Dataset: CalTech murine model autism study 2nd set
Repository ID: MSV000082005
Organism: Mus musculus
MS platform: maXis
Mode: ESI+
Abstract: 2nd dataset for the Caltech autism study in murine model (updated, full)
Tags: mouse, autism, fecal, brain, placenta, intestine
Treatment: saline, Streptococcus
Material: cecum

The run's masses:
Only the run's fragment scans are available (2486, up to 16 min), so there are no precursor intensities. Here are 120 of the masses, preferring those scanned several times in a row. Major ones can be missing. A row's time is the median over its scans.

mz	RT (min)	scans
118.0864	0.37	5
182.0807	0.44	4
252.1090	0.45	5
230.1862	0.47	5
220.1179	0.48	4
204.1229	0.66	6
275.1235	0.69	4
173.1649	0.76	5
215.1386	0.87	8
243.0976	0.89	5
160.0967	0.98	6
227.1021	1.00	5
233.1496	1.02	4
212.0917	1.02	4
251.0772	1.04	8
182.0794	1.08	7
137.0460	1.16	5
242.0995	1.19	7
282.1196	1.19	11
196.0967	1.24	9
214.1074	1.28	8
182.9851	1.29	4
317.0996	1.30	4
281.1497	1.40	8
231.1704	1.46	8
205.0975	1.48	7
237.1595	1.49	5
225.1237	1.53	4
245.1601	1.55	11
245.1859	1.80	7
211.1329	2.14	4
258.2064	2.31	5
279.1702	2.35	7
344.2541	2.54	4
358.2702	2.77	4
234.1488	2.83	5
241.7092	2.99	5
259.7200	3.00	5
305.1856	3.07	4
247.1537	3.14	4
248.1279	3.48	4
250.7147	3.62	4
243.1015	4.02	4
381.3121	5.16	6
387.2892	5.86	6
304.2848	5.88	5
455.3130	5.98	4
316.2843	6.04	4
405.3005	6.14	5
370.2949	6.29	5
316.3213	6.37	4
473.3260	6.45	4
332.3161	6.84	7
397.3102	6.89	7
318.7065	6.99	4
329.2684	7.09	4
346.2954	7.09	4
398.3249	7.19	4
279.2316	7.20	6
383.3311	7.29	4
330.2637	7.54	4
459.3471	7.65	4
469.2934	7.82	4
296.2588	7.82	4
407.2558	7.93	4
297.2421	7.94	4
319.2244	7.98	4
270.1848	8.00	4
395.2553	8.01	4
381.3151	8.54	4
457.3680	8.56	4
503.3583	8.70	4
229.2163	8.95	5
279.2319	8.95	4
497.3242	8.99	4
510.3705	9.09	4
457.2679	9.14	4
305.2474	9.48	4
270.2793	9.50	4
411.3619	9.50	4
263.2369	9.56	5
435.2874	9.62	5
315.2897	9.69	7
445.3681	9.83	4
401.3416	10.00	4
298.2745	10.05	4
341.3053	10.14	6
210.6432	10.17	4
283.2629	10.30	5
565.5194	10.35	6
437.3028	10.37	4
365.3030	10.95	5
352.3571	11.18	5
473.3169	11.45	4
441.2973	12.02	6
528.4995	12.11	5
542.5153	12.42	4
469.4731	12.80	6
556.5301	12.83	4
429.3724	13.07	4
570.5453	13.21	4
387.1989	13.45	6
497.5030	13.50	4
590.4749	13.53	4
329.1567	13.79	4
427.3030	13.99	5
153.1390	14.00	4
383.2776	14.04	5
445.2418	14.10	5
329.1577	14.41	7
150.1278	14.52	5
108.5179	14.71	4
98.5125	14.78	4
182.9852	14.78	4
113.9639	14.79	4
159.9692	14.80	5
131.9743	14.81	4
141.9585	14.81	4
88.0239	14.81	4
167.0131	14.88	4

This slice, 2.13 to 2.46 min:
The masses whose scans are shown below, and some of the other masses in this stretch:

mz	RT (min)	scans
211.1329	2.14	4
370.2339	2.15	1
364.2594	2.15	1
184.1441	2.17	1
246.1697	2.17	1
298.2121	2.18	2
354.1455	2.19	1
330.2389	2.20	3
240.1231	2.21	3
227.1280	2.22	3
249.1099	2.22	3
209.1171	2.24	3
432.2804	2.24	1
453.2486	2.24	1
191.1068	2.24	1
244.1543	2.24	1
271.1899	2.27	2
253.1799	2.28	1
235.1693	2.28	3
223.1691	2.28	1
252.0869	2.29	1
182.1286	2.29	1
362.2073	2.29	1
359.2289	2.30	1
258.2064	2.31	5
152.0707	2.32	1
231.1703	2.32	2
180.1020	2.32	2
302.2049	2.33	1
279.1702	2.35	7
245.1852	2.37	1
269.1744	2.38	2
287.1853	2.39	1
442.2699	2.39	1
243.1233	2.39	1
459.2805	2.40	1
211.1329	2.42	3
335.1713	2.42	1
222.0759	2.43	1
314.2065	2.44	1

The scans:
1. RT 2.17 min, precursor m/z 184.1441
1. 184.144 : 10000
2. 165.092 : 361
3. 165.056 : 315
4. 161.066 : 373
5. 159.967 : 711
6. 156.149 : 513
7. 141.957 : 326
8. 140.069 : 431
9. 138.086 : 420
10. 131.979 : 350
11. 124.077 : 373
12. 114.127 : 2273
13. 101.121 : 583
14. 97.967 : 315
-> Neutral losses: CO to 156.149. Low-mass fragments fit 156.149 C8H18N3+, 124.077 C7H10NO+.

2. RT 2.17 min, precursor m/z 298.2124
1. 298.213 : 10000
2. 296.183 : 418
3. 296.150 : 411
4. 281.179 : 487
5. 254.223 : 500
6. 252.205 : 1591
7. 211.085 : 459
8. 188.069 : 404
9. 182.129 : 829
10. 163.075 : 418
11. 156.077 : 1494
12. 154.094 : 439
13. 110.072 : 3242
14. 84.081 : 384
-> Ion C15H28N3O3+, likely [M+H]+ of C15H27N3O3; structure open.
Assigned peaks:
- 84.081 = C5H10N+
- 110.072 = C5H8N3+
- 156.077 = C6H10N3O2+
- 163.075 = C10H11O2+
- 182.129 = C9H16N3O+
- 254.223 = C14H28N3O+ (CO2 lost)
- 298.213 = precursor

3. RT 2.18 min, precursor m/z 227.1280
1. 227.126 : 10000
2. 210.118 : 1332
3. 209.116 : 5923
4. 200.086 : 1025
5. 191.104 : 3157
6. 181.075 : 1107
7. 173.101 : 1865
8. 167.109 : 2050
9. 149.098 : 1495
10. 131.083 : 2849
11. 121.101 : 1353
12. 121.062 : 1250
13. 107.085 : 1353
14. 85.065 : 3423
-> Composition C12H19O4+; not identified further. A better scan would help confirm this.

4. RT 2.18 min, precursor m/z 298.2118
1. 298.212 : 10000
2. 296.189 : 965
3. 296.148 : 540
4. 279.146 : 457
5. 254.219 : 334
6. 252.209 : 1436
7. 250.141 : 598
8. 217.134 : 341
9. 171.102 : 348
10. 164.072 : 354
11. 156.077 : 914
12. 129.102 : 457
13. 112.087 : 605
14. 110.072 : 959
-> Tentative composition C15H28N3O3+. A better scan would help confirm this.

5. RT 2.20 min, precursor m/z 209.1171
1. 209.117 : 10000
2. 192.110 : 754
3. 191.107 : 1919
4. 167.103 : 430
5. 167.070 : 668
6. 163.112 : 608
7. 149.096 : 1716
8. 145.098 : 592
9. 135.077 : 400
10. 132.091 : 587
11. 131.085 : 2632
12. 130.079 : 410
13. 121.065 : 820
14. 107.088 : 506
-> [M+H-H2O]+ of C12H18O4; a weak lead is 12-hydroxyjasmonic acid, O=C(O)CC1CCC(=O)C1CC=CCCO or something close to it.
Chance of each structure for C12H18O4 [M+H-H2O]+:
- 12-hydroxyjasmonic acid, O=C(O)CC1CCC(=O)C1CC=CCCO 0.21
- 4'-hydroxyjasmonic acid, CC(O)C=CCC1C(=O)CCC1CC(=O)O 0.06
- not listed 0.73
Assigned peaks:
- 121.065 = C8H9O+ (C4H8O2 lost)
- 130.079 = C10H10+•
- 131.085 = C10H11+ (C2H6O3 lost)
- 149.096 = C10H13O+ (C2H4O2 lost)
- 163.112 = C11H15O+ (CH2O2 lost)
- 167.070 = C9H11O3+ (C3H6 lost)
- 191.107 = C12H15O2+ (H2O lost)
- 209.117 = precursor

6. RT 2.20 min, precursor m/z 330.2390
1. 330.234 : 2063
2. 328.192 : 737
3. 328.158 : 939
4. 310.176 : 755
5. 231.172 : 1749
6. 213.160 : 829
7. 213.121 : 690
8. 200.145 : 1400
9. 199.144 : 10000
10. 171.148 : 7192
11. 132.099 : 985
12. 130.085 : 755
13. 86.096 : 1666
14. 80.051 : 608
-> Ion C16H32N3O4+, likely [M+H]+ of C16H31N3O4; structure open.
Chance of each structure for C16H31N3O4 [M+H]+:
- Val-Val-Ile, CCC(C)C(NC(=O)C(NC(=O)C(N)C(C)C)C(C)C)C(=O)O 0.14
- Val-Val-Leu, CC(C)CC(NC(=O)C(NC(=O)C(N)C(C)C)C(C)C)C(=O)O 0.05
- COC(=O)C(NC(=O)C(NC(=O)C(N)C(C)C)C(C)C)C(C)C 0.03
- not listed 0.78
Assigned peaks:
- 86.096 = C5H12N+
- 199.144 = C10H19N2O2+
- 213.160 = C11H21N2O2+
- 231.172 = C11H23N2O3+ (C5H9NO lost)

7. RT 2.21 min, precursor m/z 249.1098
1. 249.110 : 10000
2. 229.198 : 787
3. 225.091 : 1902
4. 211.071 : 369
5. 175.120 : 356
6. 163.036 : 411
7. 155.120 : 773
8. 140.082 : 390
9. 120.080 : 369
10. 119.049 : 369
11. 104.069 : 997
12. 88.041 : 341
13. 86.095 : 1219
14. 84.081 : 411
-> Low-mass fragments fit 88.041 C3H6NO2+, 84.081 C5H10N+.

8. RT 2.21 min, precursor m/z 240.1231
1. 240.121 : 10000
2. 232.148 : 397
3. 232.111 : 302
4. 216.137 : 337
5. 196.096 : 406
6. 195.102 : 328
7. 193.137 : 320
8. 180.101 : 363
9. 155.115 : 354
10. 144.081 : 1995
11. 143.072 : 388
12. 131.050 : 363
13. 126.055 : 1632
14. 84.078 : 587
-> Tentative composition C12H18NO4+.

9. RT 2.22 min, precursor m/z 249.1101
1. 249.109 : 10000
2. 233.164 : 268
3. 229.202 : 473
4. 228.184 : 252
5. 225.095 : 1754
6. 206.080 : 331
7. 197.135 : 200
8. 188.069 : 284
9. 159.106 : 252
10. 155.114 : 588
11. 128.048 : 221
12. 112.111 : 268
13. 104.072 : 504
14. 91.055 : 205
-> Composition C12H18NaO4+; not identified further. Another ion of the same compound would help confirm this.

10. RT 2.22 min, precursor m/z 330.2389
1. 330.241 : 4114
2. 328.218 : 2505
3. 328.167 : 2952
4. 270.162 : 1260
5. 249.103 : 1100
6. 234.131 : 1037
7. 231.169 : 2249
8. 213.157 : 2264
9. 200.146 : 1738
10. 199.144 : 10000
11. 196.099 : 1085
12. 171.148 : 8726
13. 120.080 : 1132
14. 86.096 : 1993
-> Ion C16H32N3O4+, likely [M+H]+ of C16H31N3O4; structure open.
Assigned peaks:
- 86.096 = C5H12N+
- 120.080 = C8H10N+
- 171.148 = C9H19N2O+
- 199.144 = C10H19N2O2+
- 231.169 = C11H23N2O3+ (C5H9NO lost)
- 330.241 = precursor

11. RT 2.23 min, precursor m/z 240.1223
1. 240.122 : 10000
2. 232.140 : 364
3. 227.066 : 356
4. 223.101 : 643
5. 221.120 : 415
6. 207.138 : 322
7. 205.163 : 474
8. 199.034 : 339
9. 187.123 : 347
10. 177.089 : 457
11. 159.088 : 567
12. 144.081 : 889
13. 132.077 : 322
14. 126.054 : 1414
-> Tentative composition C12H18NO4+. A better scan would help confirm this.

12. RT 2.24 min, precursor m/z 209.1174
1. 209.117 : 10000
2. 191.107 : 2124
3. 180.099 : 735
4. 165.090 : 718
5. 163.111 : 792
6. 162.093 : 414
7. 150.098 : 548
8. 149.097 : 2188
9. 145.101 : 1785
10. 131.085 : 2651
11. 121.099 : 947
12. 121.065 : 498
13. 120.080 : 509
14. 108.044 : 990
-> Neutral losses: H2O to 191.107, CH2O2 to 163.111, C2H4O2 to 149.097, CH2O2 + H2O to 145.101. Candidate ion formulas, none certain: C12H17O3+ 0.93. Under C12H17O3+: fragments: 191.107 C12H15O2+, 163.111 C11H15O+, 149.097 C10H13O+, 145.101 C11H13+, 131.085 C10H11+, 121.065 C8H9O+.

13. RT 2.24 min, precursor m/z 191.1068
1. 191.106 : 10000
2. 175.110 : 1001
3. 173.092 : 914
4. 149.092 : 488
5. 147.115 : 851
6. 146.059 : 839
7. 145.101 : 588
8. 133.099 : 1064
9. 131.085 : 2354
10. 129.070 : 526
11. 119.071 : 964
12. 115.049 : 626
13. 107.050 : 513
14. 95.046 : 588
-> Composition C12H15O2+; not identified further. May be an in-source fragment.

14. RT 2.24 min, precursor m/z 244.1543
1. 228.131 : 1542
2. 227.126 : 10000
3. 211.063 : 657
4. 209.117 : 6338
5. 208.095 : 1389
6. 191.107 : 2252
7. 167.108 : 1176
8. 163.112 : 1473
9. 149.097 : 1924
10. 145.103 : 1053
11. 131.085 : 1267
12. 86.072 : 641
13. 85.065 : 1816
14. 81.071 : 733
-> Appears at about the same time as scan 5, and the two masses fit one molecule, C12H18O4, as [M+H-H2O]+ there and [M+NH4]+ here. So this ion is probably C12H22NO4+.
Assigned peaks:
- 85.065 = C5H9O+
- 131.085 = C10H11+
- 149.097 = C10H13O+
- 163.112 = C11H15O+
- 167.108 = C10H15O2+ (C2H7NO2 lost)
- 191.107 = C12H15O2+ (2 H2O + NH3 lost)
- 209.117 = C12H17O3+ (H2O + NH3 lost)

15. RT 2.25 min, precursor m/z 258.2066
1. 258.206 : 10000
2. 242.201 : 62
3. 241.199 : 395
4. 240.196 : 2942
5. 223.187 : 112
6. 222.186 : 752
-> Ion C14H28NO3+, likely [M+H]+ of C14H27NO3; structure open.
Chance of each structure for C14H27NO3 [M+H]+:
- CC1NC(CCCCCCCC(=O)O)CCC1O 0.21
- not listed 0.79
Assigned peaks:
- 222.186 = C14H24NO+ (2 H2O lost)
- 240.196 = C14H26NO2+ (H2O lost)
- 258.206 = precursor

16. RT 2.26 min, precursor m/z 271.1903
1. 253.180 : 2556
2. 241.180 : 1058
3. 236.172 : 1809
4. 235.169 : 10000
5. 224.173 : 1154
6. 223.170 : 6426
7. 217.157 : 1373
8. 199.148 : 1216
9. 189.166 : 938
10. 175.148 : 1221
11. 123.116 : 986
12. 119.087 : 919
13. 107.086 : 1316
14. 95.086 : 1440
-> Ion C15H27O4+, likely [M+H]+ of C15H26O4; structure open.
Assigned peaks:
- 95.086 = C7H11+
- 107.086 = C8H11+
- 123.116 = C9H15+
- 175.148 = C13H19+
- 199.148 = C15H19+
- 223.170 = C14H23O2+ (CH4O2 lost)
- 235.169 = C15H23O2+ (2 H2O lost)
- 241.180 = C14H25O3+ (CH2O lost)
- 253.180 = C15H25O3+ (H2O lost)

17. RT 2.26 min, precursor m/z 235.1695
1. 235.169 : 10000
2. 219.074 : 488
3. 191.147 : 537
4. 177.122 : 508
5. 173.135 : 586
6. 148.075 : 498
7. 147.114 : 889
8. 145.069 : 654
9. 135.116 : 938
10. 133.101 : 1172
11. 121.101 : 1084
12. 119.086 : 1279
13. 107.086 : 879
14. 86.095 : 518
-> Low-mass fragments fit 119.086 C9H11+, 107.086 C8H11+.

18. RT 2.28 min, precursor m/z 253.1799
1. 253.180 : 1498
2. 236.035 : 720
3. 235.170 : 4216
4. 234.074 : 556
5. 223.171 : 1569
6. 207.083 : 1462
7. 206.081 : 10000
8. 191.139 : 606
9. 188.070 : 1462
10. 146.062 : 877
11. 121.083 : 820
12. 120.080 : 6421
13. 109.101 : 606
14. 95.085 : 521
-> Elutes with scan 16, and together they fit one molecule, C15H26O4, as [M+H]+ there and [M+H-H2O]+ here. From this scan alone: Neutral losses: H2O to 235.170, CH2O to 223.171. Low-mass fragments fit 109.101 C8H13+.

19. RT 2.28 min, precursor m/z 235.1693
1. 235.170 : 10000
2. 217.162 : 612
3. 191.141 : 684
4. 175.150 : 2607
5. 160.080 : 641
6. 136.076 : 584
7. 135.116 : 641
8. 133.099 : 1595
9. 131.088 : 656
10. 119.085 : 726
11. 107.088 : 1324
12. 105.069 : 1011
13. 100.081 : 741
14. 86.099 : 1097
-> Ion C15H23O2+, likely [M+H]+ of C15H22O2; structure open.

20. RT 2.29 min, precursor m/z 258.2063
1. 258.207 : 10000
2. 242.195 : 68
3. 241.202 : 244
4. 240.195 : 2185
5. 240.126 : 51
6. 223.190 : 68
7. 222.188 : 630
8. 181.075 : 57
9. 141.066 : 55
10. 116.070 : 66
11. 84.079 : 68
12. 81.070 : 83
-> Ion C14H28NO3+, likely [M+H]+ of C14H27NO3; structure open.
Chance of each structure for C14H27NO3 [M+H]+:
- CC1NC(CCCCCCCC(=O)O)CCC1O 0.21
- not listed 0.79
Assigned peaks:
- 240.195 = C14H26NO2+ (H2O lost)
- 258.207 = precursor

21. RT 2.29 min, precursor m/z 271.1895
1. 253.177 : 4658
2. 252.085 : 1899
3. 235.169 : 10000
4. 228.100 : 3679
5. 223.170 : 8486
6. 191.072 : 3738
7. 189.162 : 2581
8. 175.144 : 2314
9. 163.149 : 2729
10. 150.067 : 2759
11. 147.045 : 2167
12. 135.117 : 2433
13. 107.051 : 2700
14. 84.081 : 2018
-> Neutral losses: 2 H2O to 235.169. Low-mass fragments fit 163.149 C12H19+, 135.117 C10H15+, 84.081 C5H10N+.

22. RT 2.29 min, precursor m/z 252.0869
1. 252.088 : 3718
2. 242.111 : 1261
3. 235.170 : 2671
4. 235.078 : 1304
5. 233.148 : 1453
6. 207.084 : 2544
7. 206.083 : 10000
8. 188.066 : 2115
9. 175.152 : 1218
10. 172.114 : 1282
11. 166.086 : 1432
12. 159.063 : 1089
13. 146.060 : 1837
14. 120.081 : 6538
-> Ion C12H14NO5+, likely [M+H]+ of C12H13NO5; structure open.
Chance of each structure for C12H13NO5 [M+H]+:
- n-carboxyacetyl-d-phenylalanine, O=C(O)CC(=O)NC(Cc1ccccc1)C(=O)O 0.20
- not listed 0.80
Assigned peaks:
- 120.081 = C8H10N+
- 146.060 = C9H8NO+
- 166.086 = C9H12NO2+ (C3H2O3 lost)
- 206.083 = C11H12NO3+ (CH2O2 lost)
- 252.088 = precursor

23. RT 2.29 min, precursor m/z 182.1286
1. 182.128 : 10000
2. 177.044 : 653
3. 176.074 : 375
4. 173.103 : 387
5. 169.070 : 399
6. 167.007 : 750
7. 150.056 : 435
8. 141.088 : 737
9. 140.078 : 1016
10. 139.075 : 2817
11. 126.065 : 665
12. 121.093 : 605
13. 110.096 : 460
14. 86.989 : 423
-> Tentative composition C9H16N3O+. This spectrum alone may not be enough to confirm it.

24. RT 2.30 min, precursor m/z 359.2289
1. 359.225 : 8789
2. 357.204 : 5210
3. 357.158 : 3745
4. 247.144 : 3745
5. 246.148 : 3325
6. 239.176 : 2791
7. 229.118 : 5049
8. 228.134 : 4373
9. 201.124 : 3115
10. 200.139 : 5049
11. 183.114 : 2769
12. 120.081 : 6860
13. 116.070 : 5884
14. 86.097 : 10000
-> Candidate ion formulas, none certain: C16H31N4O5+ 0.56. Top candidate: [M+H]+ of C16H30N4O5. Under C16H31N4O5+: fragment formulas: 247.144 C14H19N2O2+, 239.176 C13H23N2O2+, 229.118 C10H17N2O4+, 228.134 C10H18N3O3+, 201.124 C9H17N2O3+, 200.139 C9H18N3O2+, 183.114 C9H15N2O2+, 120.081 C8H10N+, 116.070 C5H10NO2+, 86.097 C5H12N+.

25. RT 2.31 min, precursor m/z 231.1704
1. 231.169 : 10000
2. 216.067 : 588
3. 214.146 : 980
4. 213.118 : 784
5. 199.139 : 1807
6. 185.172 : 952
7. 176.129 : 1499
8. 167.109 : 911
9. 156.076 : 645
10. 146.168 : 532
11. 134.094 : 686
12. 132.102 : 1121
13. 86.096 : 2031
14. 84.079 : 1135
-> Ion C11H23N2O3+, likely [M+H]+ of C11H22N2O3; structure open.

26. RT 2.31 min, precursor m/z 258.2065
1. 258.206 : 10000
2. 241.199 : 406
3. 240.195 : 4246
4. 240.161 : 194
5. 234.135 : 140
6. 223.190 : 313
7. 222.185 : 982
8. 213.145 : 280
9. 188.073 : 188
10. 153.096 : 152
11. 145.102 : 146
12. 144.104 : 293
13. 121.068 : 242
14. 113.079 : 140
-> Ion C14H28NO3+, likely [M+H]+ of C14H27NO3; structure open.
Assigned peaks:
- 222.185 = C14H24NO+ (2 H2O lost)
- 240.195 = C14H26NO2+ (H2O lost)
- 258.206 = precursor

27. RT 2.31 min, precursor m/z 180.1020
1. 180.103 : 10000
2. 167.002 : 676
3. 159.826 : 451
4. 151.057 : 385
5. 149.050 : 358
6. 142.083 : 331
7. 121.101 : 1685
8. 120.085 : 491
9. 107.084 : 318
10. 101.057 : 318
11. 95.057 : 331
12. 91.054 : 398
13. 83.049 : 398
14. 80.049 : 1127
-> Ion C10H14NO2+, likely [M+H]+ of C10H13NO2; structure open.

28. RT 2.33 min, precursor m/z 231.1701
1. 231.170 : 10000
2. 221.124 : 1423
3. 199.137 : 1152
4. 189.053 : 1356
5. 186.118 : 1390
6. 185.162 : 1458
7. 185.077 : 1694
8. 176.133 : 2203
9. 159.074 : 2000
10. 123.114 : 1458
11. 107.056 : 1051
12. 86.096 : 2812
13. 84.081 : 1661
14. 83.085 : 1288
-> Tentative composition C11H23N2O3+.

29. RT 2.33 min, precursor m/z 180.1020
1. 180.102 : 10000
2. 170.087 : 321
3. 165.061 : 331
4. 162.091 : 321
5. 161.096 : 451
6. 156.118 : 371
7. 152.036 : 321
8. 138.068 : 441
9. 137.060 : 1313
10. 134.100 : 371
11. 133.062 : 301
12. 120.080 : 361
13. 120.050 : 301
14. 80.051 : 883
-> Ion C10H14NO2+, likely [M+H]+ of C10H13NO2; structure open.

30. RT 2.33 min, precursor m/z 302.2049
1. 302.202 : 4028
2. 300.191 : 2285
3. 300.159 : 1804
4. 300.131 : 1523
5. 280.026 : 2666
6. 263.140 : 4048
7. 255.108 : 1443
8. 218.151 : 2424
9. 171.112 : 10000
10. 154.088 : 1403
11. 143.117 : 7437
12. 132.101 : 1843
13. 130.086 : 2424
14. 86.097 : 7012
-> Low-mass fragments fit 86.097 C5H12N+.

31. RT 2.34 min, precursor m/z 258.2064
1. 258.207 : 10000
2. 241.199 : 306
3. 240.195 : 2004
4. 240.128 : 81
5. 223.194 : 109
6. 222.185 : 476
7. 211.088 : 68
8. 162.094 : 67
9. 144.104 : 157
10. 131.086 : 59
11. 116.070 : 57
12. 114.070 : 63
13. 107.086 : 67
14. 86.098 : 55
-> Tentative composition C14H28NO3+. A better scan would help confirm this.
Assigned peaks:
- 222.185 = C14H24NO+ (2 H2O lost)
- 240.195 = C14H26NO2+ (H2O lost)
- 258.207 = precursor

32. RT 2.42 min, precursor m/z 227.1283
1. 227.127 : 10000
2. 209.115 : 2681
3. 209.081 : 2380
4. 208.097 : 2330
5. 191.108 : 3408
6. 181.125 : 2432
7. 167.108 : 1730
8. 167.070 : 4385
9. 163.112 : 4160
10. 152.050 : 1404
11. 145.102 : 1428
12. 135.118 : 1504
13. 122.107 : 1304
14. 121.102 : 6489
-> This mass peaks at the same time as that of scan 5, and the two masses fit one molecule, C12H18O4, as [M+H-H2O]+ there and [M+H]+ here. The ion is then C12H19O4+.

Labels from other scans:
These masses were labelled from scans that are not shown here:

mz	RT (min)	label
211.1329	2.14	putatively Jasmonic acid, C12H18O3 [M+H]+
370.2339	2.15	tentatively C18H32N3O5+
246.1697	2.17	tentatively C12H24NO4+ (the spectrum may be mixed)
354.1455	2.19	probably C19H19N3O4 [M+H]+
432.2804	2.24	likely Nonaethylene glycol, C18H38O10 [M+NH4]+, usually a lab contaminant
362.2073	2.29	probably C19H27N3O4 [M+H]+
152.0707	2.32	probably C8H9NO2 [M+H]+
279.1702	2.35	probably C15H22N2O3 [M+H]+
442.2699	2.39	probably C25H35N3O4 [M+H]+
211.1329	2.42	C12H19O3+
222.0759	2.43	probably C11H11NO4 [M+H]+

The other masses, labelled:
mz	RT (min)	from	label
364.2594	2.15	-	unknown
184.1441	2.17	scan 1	unknown
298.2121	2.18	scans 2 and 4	probably C15H27N3O3 [M+H]+
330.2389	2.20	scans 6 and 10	probably C16H31N3O4 [M+H]+
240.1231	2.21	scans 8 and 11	tentatively C12H18NO4+
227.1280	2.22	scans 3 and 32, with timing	probably [M+H]+ of the molecule that gives 209.1171 (tentatively 12-hydroxyjasmonic acid or an isomer)
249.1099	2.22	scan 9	probably C12H18NaO4+
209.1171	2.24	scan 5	tentatively 12-hydroxyjasmonic acid or an isomer, C12H18O4 [M+H-H2O]+
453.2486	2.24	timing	probably [2M+H]+ of the molecule that gives 209.1171 (tentatively 12-hydroxyjasmonic acid or an isomer)
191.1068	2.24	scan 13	probably C12H15O2+
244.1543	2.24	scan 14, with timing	probably [M+NH4]+ of the molecule that gives 209.1171 (tentatively 12-hydroxyjasmonic acid or an isomer)
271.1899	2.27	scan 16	probably C15H26O4 [M+H]+
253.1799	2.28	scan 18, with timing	probably [M+H-H2O]+ of the molecule that gives 271.1899 (C15H26O4)
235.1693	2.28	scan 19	probably C15H22O2 [M+H]+
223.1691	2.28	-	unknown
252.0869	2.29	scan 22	probably C12H13NO5 [M+H]+
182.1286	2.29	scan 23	tentatively C9H16N3O+
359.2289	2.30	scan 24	unknown
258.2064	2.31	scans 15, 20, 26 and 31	probably C14H27NO3 [M+H]+
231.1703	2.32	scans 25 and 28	probably C11H22N2O3 [M+H]+
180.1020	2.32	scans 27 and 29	probably C10H13NO2 [M+H]+
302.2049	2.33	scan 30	unknown
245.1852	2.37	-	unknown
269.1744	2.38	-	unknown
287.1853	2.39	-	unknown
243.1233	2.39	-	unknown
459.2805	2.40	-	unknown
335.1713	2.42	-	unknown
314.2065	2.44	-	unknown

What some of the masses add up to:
- At 2.24 min, 4 masses probably come from one molecule, tentatively 12-hydroxyjasmonic acid or an isomer (C12H18O4): 209.1171 [M+H-H2O]+, 227.1280 [M+H]+, 244.1543 [M+NH4]+ and 453.2486 [2M+H]+.
- At 2.27 min, 2 masses probably come from one molecule, C15H26O4: 271.1899 [M+H]+ and 253.1799 [M+H-H2O]+.